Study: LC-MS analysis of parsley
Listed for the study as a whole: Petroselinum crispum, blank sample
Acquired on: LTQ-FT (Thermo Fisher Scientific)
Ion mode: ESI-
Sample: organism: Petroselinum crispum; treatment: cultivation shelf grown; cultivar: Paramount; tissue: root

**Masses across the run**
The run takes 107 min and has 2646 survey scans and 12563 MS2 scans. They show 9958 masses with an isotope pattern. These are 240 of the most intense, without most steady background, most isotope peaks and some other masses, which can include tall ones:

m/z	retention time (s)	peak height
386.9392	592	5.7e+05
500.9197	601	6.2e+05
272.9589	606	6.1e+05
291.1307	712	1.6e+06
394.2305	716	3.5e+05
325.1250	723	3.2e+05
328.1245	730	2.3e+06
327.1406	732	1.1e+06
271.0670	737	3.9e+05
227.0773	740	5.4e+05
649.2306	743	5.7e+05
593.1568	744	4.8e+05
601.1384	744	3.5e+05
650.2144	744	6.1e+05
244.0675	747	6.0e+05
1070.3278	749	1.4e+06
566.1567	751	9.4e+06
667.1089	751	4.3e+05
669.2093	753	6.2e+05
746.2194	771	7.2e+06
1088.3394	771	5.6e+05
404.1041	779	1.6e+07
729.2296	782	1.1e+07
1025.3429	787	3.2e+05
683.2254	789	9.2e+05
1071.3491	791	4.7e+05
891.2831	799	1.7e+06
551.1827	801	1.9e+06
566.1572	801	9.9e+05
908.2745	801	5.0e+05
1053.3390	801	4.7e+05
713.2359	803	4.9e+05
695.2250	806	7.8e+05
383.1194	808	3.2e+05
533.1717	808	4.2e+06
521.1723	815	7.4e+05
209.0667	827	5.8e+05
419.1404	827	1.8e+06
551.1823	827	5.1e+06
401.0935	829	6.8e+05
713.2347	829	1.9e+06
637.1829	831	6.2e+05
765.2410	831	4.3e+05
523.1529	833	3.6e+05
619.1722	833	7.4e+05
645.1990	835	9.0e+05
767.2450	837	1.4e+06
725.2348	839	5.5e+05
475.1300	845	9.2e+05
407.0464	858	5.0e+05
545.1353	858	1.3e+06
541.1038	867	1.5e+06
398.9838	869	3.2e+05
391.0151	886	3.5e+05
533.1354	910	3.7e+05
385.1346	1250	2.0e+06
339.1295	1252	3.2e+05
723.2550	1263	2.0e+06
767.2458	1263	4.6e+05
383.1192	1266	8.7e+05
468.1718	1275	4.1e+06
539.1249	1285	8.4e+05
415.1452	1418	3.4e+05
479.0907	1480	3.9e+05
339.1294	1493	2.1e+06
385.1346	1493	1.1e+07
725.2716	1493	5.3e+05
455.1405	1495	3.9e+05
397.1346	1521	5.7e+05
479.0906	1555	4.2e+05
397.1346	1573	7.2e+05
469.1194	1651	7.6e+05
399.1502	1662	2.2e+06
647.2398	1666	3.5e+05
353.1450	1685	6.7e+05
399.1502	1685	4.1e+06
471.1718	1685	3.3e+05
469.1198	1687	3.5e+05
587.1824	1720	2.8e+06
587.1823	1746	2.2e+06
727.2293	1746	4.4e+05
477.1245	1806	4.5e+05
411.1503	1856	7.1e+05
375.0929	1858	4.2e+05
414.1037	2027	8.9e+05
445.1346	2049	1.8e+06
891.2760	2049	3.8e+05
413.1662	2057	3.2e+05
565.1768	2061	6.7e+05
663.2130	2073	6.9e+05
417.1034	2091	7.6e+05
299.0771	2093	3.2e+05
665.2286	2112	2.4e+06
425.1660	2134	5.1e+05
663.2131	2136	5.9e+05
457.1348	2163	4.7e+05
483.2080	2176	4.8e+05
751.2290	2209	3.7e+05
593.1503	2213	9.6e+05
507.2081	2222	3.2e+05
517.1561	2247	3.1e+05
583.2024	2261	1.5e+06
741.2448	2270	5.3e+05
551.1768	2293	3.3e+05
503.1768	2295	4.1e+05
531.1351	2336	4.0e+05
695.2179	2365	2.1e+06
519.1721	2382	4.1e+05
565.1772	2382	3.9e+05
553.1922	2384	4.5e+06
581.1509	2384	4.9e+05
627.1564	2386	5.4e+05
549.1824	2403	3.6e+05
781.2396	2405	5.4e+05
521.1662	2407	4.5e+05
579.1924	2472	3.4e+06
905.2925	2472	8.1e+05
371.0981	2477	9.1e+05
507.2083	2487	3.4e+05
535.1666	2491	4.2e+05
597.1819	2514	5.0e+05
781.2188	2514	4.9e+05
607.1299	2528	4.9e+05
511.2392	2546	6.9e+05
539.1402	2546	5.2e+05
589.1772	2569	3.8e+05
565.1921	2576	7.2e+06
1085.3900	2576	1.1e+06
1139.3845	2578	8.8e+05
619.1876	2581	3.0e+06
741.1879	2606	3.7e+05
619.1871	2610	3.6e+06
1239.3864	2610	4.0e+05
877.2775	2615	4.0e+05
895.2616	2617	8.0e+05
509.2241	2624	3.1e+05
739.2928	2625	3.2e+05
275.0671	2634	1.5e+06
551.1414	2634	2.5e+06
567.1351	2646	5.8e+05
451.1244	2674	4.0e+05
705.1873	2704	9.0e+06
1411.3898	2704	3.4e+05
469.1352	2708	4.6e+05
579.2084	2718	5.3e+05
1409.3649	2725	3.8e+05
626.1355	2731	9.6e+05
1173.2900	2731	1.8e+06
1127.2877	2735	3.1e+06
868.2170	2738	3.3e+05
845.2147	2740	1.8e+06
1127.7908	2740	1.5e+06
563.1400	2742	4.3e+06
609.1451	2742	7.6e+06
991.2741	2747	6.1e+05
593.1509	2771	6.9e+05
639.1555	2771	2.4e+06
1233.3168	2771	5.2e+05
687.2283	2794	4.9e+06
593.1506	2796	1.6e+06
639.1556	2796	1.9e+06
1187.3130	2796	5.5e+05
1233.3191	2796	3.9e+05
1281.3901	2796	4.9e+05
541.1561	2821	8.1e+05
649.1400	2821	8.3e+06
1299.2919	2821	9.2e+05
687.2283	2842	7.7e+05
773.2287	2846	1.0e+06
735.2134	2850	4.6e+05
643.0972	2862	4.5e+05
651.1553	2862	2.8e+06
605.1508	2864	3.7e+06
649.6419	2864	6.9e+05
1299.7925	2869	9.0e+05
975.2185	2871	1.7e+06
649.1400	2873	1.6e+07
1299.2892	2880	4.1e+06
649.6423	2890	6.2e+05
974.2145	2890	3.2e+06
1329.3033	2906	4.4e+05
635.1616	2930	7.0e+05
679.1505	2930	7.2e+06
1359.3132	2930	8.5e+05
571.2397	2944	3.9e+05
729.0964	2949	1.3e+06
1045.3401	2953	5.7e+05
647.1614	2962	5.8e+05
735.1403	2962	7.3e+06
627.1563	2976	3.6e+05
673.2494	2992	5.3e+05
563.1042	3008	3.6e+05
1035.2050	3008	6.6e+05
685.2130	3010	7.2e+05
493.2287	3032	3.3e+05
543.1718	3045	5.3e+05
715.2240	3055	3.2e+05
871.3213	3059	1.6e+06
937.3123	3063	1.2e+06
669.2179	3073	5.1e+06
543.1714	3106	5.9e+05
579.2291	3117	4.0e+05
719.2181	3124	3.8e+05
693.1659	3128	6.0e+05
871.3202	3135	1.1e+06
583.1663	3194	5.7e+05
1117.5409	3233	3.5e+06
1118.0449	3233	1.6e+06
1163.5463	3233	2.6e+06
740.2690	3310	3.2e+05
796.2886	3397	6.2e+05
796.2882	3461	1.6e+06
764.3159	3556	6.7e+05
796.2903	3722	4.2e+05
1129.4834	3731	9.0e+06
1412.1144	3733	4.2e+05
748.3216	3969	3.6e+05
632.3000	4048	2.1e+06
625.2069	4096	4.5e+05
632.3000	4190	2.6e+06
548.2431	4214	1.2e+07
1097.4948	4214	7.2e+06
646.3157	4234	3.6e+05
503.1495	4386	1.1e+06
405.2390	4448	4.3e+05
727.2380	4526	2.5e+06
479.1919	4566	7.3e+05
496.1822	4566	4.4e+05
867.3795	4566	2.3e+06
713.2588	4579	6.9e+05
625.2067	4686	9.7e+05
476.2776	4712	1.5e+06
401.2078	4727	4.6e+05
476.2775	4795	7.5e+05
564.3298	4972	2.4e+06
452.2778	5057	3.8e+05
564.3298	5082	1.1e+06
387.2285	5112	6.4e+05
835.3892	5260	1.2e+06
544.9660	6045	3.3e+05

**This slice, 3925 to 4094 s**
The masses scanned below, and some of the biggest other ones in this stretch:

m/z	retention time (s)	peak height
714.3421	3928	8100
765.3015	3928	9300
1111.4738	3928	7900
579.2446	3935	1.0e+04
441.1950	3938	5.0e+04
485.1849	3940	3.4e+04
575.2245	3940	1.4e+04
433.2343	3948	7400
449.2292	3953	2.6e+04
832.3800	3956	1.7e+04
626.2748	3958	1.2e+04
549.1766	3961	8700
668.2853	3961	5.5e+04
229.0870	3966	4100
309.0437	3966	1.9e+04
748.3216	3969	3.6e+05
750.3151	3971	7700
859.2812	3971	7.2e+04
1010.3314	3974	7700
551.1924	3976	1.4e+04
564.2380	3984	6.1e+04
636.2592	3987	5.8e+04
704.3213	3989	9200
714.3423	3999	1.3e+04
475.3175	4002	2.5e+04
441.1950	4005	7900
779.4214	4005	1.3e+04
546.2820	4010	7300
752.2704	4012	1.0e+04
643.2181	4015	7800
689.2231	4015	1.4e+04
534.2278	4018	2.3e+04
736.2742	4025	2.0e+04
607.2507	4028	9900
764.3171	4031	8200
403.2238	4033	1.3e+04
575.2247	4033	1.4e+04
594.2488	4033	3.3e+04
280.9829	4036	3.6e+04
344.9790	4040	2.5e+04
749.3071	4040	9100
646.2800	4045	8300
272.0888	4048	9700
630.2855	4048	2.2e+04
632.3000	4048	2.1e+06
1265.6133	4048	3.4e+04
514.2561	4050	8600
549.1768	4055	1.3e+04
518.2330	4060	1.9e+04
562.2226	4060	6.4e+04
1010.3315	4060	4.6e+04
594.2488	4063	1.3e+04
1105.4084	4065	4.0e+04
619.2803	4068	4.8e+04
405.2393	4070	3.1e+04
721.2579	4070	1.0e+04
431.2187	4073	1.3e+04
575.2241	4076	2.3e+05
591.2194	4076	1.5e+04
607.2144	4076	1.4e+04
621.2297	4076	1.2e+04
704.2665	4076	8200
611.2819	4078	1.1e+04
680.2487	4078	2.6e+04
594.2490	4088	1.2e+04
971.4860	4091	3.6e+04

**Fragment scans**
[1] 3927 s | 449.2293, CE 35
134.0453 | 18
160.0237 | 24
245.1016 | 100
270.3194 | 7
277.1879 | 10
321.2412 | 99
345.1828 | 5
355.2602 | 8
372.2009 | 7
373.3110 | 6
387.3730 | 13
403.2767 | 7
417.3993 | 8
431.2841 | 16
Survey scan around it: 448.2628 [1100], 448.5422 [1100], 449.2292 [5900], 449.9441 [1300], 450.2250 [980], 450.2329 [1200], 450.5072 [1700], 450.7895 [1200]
Tentative composition C23H33N2O7-.

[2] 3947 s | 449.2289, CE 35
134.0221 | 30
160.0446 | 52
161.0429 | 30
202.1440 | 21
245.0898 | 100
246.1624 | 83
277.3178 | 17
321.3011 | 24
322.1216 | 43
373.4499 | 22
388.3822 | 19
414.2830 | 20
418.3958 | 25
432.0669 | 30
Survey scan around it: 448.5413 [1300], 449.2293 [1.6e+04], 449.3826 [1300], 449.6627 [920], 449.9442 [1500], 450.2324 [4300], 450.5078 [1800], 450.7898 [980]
Formula: undetermined. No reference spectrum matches.

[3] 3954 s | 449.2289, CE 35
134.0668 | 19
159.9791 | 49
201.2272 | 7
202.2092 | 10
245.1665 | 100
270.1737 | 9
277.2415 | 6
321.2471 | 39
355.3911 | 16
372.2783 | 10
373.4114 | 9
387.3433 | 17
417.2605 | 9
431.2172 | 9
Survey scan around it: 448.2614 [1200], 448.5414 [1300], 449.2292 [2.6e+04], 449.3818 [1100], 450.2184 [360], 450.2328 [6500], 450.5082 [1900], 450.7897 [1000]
Tentative composition C23H33N2O7-. Some main peaks are unassigned, so the spectrum may be mixed.

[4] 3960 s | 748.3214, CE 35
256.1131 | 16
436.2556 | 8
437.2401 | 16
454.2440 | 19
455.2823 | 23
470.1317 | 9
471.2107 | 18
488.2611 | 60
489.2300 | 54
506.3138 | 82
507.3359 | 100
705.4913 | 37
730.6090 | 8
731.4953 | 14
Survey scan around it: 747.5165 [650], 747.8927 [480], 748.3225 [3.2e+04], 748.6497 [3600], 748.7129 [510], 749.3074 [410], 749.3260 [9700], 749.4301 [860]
Formula candidates: C34H54NO15S- 0.19. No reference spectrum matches.

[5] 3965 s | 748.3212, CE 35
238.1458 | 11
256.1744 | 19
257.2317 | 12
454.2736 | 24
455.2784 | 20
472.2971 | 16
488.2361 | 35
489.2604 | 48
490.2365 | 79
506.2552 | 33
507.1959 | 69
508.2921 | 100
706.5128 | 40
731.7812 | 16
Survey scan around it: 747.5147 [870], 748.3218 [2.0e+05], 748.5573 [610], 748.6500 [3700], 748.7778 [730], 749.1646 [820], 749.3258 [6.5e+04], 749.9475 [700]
Formula candidates: C44H47FN3O5S- 0.16. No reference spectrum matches.

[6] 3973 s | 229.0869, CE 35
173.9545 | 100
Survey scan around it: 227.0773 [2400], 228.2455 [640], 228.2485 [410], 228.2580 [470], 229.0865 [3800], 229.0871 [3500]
Composition C14H13O3-; not identified further. This scan alone may not settle the call. Some main peaks are unassigned, so the spectrum may be mixed.

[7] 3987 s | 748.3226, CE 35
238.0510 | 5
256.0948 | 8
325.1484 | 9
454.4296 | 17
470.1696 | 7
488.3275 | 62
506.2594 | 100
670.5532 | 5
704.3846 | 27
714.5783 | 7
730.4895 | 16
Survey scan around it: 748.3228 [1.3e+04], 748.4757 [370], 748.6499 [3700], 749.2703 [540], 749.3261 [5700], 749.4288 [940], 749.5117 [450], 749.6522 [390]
Formula candidates: C43H46N3O9- 0.13. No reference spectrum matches.

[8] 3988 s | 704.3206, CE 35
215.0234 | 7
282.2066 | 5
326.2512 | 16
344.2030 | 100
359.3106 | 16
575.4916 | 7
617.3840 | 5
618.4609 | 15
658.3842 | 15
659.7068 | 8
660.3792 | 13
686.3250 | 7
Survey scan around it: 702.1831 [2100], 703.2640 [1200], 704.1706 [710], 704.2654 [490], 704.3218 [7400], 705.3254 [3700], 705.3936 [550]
Formula candidates: C44H47FNO4S- 0.10; C39H50N3O5S2- 0.09. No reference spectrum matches.

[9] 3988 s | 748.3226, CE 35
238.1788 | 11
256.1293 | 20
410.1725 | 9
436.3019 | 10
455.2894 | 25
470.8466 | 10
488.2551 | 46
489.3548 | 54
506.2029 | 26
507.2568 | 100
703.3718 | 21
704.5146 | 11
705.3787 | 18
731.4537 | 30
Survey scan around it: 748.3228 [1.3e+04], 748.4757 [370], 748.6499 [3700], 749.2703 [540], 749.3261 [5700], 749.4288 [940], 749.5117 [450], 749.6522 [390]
Formula candidates: C43H46N3O9- 0.12. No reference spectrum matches.

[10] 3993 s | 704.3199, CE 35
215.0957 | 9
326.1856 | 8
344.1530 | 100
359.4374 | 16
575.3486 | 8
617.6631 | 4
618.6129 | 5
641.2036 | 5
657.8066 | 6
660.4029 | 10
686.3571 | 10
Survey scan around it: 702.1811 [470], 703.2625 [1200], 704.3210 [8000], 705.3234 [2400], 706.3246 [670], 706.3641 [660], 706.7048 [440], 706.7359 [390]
Formula candidates: C39H50N3O5S2- 0.38. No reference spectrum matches.

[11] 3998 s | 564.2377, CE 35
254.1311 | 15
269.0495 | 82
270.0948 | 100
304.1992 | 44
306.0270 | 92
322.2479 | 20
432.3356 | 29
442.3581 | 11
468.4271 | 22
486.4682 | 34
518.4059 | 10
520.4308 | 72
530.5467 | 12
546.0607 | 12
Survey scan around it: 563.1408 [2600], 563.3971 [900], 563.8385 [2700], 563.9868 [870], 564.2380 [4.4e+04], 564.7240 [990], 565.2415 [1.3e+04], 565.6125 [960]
Formula candidates: C27H38N3O8S- 0.16. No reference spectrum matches.

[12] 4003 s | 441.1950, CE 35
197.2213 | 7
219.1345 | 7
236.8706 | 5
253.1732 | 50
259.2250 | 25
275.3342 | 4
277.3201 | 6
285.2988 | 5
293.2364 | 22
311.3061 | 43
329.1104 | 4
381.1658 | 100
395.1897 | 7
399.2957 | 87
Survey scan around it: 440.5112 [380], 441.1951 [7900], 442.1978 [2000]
Tentative composition C23H26FN4O4-. Some main peaks are unassigned, so the spectrum may be mixed.

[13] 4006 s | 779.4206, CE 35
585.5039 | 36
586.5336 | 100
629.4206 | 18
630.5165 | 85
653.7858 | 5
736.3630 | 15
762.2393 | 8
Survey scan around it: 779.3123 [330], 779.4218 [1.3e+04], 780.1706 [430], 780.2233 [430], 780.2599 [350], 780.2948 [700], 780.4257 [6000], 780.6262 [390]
Tentative composition C41H63O14-. This scan alone may not settle the call. Some main peaks are unassigned, so the spectrum may be mixed.

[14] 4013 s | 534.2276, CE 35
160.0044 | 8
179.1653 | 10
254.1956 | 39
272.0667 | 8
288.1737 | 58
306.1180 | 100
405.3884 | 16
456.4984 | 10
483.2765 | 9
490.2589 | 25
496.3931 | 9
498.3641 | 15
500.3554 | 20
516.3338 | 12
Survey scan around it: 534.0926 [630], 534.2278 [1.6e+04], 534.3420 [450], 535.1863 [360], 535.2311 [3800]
Formula candidates: C29H35F3NO3S- 0.13. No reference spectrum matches.

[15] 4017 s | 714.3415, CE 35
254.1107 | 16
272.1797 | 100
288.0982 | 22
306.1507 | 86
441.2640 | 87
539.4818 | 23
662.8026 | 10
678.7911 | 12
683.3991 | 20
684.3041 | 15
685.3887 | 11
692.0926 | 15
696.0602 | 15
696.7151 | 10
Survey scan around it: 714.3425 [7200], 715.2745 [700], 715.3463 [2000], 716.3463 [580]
Formula candidates: C38H53NO10P- 0.30. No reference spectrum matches.

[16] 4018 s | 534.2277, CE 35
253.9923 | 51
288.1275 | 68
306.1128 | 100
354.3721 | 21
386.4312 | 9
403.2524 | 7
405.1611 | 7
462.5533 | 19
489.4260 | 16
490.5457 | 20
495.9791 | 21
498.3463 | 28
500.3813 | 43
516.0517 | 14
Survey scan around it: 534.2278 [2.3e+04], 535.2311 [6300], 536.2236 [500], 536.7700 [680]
Formula candidates: C26H36N3O7S- 0.10. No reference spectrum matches.

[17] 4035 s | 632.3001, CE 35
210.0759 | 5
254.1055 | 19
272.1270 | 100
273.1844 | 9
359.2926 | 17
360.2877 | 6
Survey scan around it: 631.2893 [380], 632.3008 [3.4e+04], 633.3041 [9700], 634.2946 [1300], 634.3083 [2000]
Formula: undetermined. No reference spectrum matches.

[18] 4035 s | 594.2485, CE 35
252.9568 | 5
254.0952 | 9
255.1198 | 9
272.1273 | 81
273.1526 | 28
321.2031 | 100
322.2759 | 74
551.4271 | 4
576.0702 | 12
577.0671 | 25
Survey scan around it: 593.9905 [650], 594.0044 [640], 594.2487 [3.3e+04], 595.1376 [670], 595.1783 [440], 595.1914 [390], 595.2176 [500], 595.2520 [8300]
Formula candidates: C28H40N3O9S- 0.14. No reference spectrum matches.

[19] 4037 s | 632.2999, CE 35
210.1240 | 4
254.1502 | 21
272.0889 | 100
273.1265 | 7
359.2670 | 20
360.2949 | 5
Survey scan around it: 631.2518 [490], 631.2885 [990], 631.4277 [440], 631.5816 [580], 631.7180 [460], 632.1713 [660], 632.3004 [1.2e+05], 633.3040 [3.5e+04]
Formula candidates: C32H46N3O8S- 0.15. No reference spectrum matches.

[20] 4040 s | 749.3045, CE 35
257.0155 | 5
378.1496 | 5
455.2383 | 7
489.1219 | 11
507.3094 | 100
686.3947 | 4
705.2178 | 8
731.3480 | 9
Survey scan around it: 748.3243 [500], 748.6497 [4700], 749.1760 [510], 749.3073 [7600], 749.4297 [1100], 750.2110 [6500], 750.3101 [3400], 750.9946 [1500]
Formula candidates: C39H49N4O7S2- 0.24. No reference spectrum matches.

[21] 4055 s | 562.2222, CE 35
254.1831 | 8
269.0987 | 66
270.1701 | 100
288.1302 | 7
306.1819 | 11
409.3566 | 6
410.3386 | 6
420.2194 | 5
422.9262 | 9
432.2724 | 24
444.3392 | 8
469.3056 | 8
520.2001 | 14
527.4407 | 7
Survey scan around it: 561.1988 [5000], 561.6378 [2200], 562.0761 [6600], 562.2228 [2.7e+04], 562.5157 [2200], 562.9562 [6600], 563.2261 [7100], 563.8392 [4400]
Formula candidates: C27H36N3O8S- 0.28. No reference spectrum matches.

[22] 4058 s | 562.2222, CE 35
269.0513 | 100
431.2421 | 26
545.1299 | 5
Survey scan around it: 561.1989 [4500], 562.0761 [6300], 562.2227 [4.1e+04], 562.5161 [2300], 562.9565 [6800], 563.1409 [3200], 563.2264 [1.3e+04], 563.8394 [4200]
Formula candidates: C27H36N3O8S- 0.37. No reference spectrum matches.

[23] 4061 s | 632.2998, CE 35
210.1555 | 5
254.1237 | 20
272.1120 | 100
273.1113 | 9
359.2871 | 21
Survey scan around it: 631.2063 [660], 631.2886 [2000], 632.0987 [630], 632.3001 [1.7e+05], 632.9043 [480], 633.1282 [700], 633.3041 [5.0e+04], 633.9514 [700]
Formula: undetermined. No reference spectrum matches.

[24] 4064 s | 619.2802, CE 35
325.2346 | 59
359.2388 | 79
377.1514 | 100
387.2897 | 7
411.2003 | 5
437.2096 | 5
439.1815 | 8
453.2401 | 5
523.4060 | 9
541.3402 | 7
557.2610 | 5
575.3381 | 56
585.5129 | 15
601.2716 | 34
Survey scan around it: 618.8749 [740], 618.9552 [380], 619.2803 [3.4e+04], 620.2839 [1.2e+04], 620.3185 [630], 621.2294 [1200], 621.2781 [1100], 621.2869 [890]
Mass differences fit H2O to 601.2716. Formula candidates: C30H43N4O8S- 0.22. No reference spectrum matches.

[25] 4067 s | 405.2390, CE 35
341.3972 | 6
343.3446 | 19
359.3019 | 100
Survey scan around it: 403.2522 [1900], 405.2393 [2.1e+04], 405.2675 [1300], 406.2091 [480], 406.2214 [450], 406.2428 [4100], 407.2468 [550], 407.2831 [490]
Tentative composition C22H33N2O5-. This scan alone may not settle the call. Some main peaks are unassigned, so the spectrum may be mixed.

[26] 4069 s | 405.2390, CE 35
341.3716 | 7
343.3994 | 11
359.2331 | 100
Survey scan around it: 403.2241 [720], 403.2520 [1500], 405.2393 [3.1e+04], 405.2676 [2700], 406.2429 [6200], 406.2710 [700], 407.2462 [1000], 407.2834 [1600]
Composition C22H33N2O5-; not identified further. (p = 0.91).
Peak assignments:
m/z 359.2331 C21H31N2O3- (CH2O2 lost)

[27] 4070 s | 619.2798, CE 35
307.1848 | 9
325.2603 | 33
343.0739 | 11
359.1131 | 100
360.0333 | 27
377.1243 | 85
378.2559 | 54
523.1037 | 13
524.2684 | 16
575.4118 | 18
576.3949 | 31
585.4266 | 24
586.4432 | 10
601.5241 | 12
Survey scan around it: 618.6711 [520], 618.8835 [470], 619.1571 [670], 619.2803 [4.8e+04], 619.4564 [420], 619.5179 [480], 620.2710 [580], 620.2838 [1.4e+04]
Formula candidates: C30H43N4O8S- 0.08. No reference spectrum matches.

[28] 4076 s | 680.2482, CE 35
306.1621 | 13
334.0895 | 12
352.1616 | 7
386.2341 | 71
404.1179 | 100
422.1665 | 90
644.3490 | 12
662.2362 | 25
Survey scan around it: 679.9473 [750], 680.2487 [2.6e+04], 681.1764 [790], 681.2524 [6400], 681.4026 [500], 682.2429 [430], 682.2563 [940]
Mass differences fit H2O to 662.2362. Formula candidates: C31H42N3O12S- 0.12. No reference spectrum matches.

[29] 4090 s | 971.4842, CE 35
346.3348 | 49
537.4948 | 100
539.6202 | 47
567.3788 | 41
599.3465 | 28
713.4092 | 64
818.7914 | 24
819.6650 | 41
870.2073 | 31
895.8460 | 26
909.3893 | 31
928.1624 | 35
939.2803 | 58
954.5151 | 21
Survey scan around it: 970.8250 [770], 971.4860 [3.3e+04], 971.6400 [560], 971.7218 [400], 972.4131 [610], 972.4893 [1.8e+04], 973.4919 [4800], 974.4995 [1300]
Tentative composition C48H75O20-. This scan alone may not settle the call. Some main peaks are unassigned, so the spectrum may be mixed.

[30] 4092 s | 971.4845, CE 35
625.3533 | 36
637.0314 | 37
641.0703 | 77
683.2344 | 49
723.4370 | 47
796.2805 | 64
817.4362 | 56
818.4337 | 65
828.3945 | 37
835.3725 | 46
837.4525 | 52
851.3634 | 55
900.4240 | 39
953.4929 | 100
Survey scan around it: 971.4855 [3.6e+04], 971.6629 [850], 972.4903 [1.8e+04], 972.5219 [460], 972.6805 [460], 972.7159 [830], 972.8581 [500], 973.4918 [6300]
Tentative composition C48H75O20-. This scan alone may not settle the call. Some main peaks are unassigned, so the spectrum may be mixed.

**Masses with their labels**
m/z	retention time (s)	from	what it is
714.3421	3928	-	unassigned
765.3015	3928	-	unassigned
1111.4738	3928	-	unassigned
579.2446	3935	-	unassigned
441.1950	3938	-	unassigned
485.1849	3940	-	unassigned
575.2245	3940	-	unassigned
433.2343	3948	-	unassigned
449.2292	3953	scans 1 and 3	tentatively C23H33N2O7-
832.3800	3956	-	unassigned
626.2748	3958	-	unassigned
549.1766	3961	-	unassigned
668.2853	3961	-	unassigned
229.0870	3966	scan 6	probably C14H13O3- (the spectrum may be mixed)
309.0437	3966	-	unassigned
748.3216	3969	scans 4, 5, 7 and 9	unassigned
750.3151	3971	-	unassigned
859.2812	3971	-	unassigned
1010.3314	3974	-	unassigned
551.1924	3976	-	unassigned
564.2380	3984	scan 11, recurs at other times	unassigned (perhaps background, or a peak's tail)
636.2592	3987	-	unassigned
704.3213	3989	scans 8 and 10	unassigned
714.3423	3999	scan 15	unassigned
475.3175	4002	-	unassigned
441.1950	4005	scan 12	tentatively C23H26FN4O4- (the spectrum may be mixed)
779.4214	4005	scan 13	tentatively C41H63O14- (the spectrum may be mixed)
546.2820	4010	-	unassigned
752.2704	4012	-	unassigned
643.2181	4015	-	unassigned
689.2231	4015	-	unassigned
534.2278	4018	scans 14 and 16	unassigned
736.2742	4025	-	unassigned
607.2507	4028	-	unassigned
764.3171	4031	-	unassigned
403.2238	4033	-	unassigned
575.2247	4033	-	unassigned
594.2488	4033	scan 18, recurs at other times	unassigned (perhaps background, or a peak's tail)
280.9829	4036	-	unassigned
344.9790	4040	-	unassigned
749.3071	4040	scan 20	unassigned
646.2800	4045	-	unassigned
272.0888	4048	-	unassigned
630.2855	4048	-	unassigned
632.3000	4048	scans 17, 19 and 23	unassigned
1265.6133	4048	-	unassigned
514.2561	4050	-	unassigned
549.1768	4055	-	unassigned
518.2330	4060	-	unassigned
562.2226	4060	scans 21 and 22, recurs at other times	unassigned (perhaps background, or a peak's tail)
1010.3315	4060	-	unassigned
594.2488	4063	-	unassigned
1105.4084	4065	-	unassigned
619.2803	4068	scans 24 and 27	unassigned
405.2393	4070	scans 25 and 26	tentatively C22H33N2O5- (the spectrum may be mixed)
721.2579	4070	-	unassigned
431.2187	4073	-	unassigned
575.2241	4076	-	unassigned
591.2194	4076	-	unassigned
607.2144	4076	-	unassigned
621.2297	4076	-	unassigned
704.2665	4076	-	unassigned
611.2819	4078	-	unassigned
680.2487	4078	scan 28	unassigned
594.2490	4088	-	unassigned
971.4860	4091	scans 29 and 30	tentatively C48H75O20- (the spectrum may be mixed)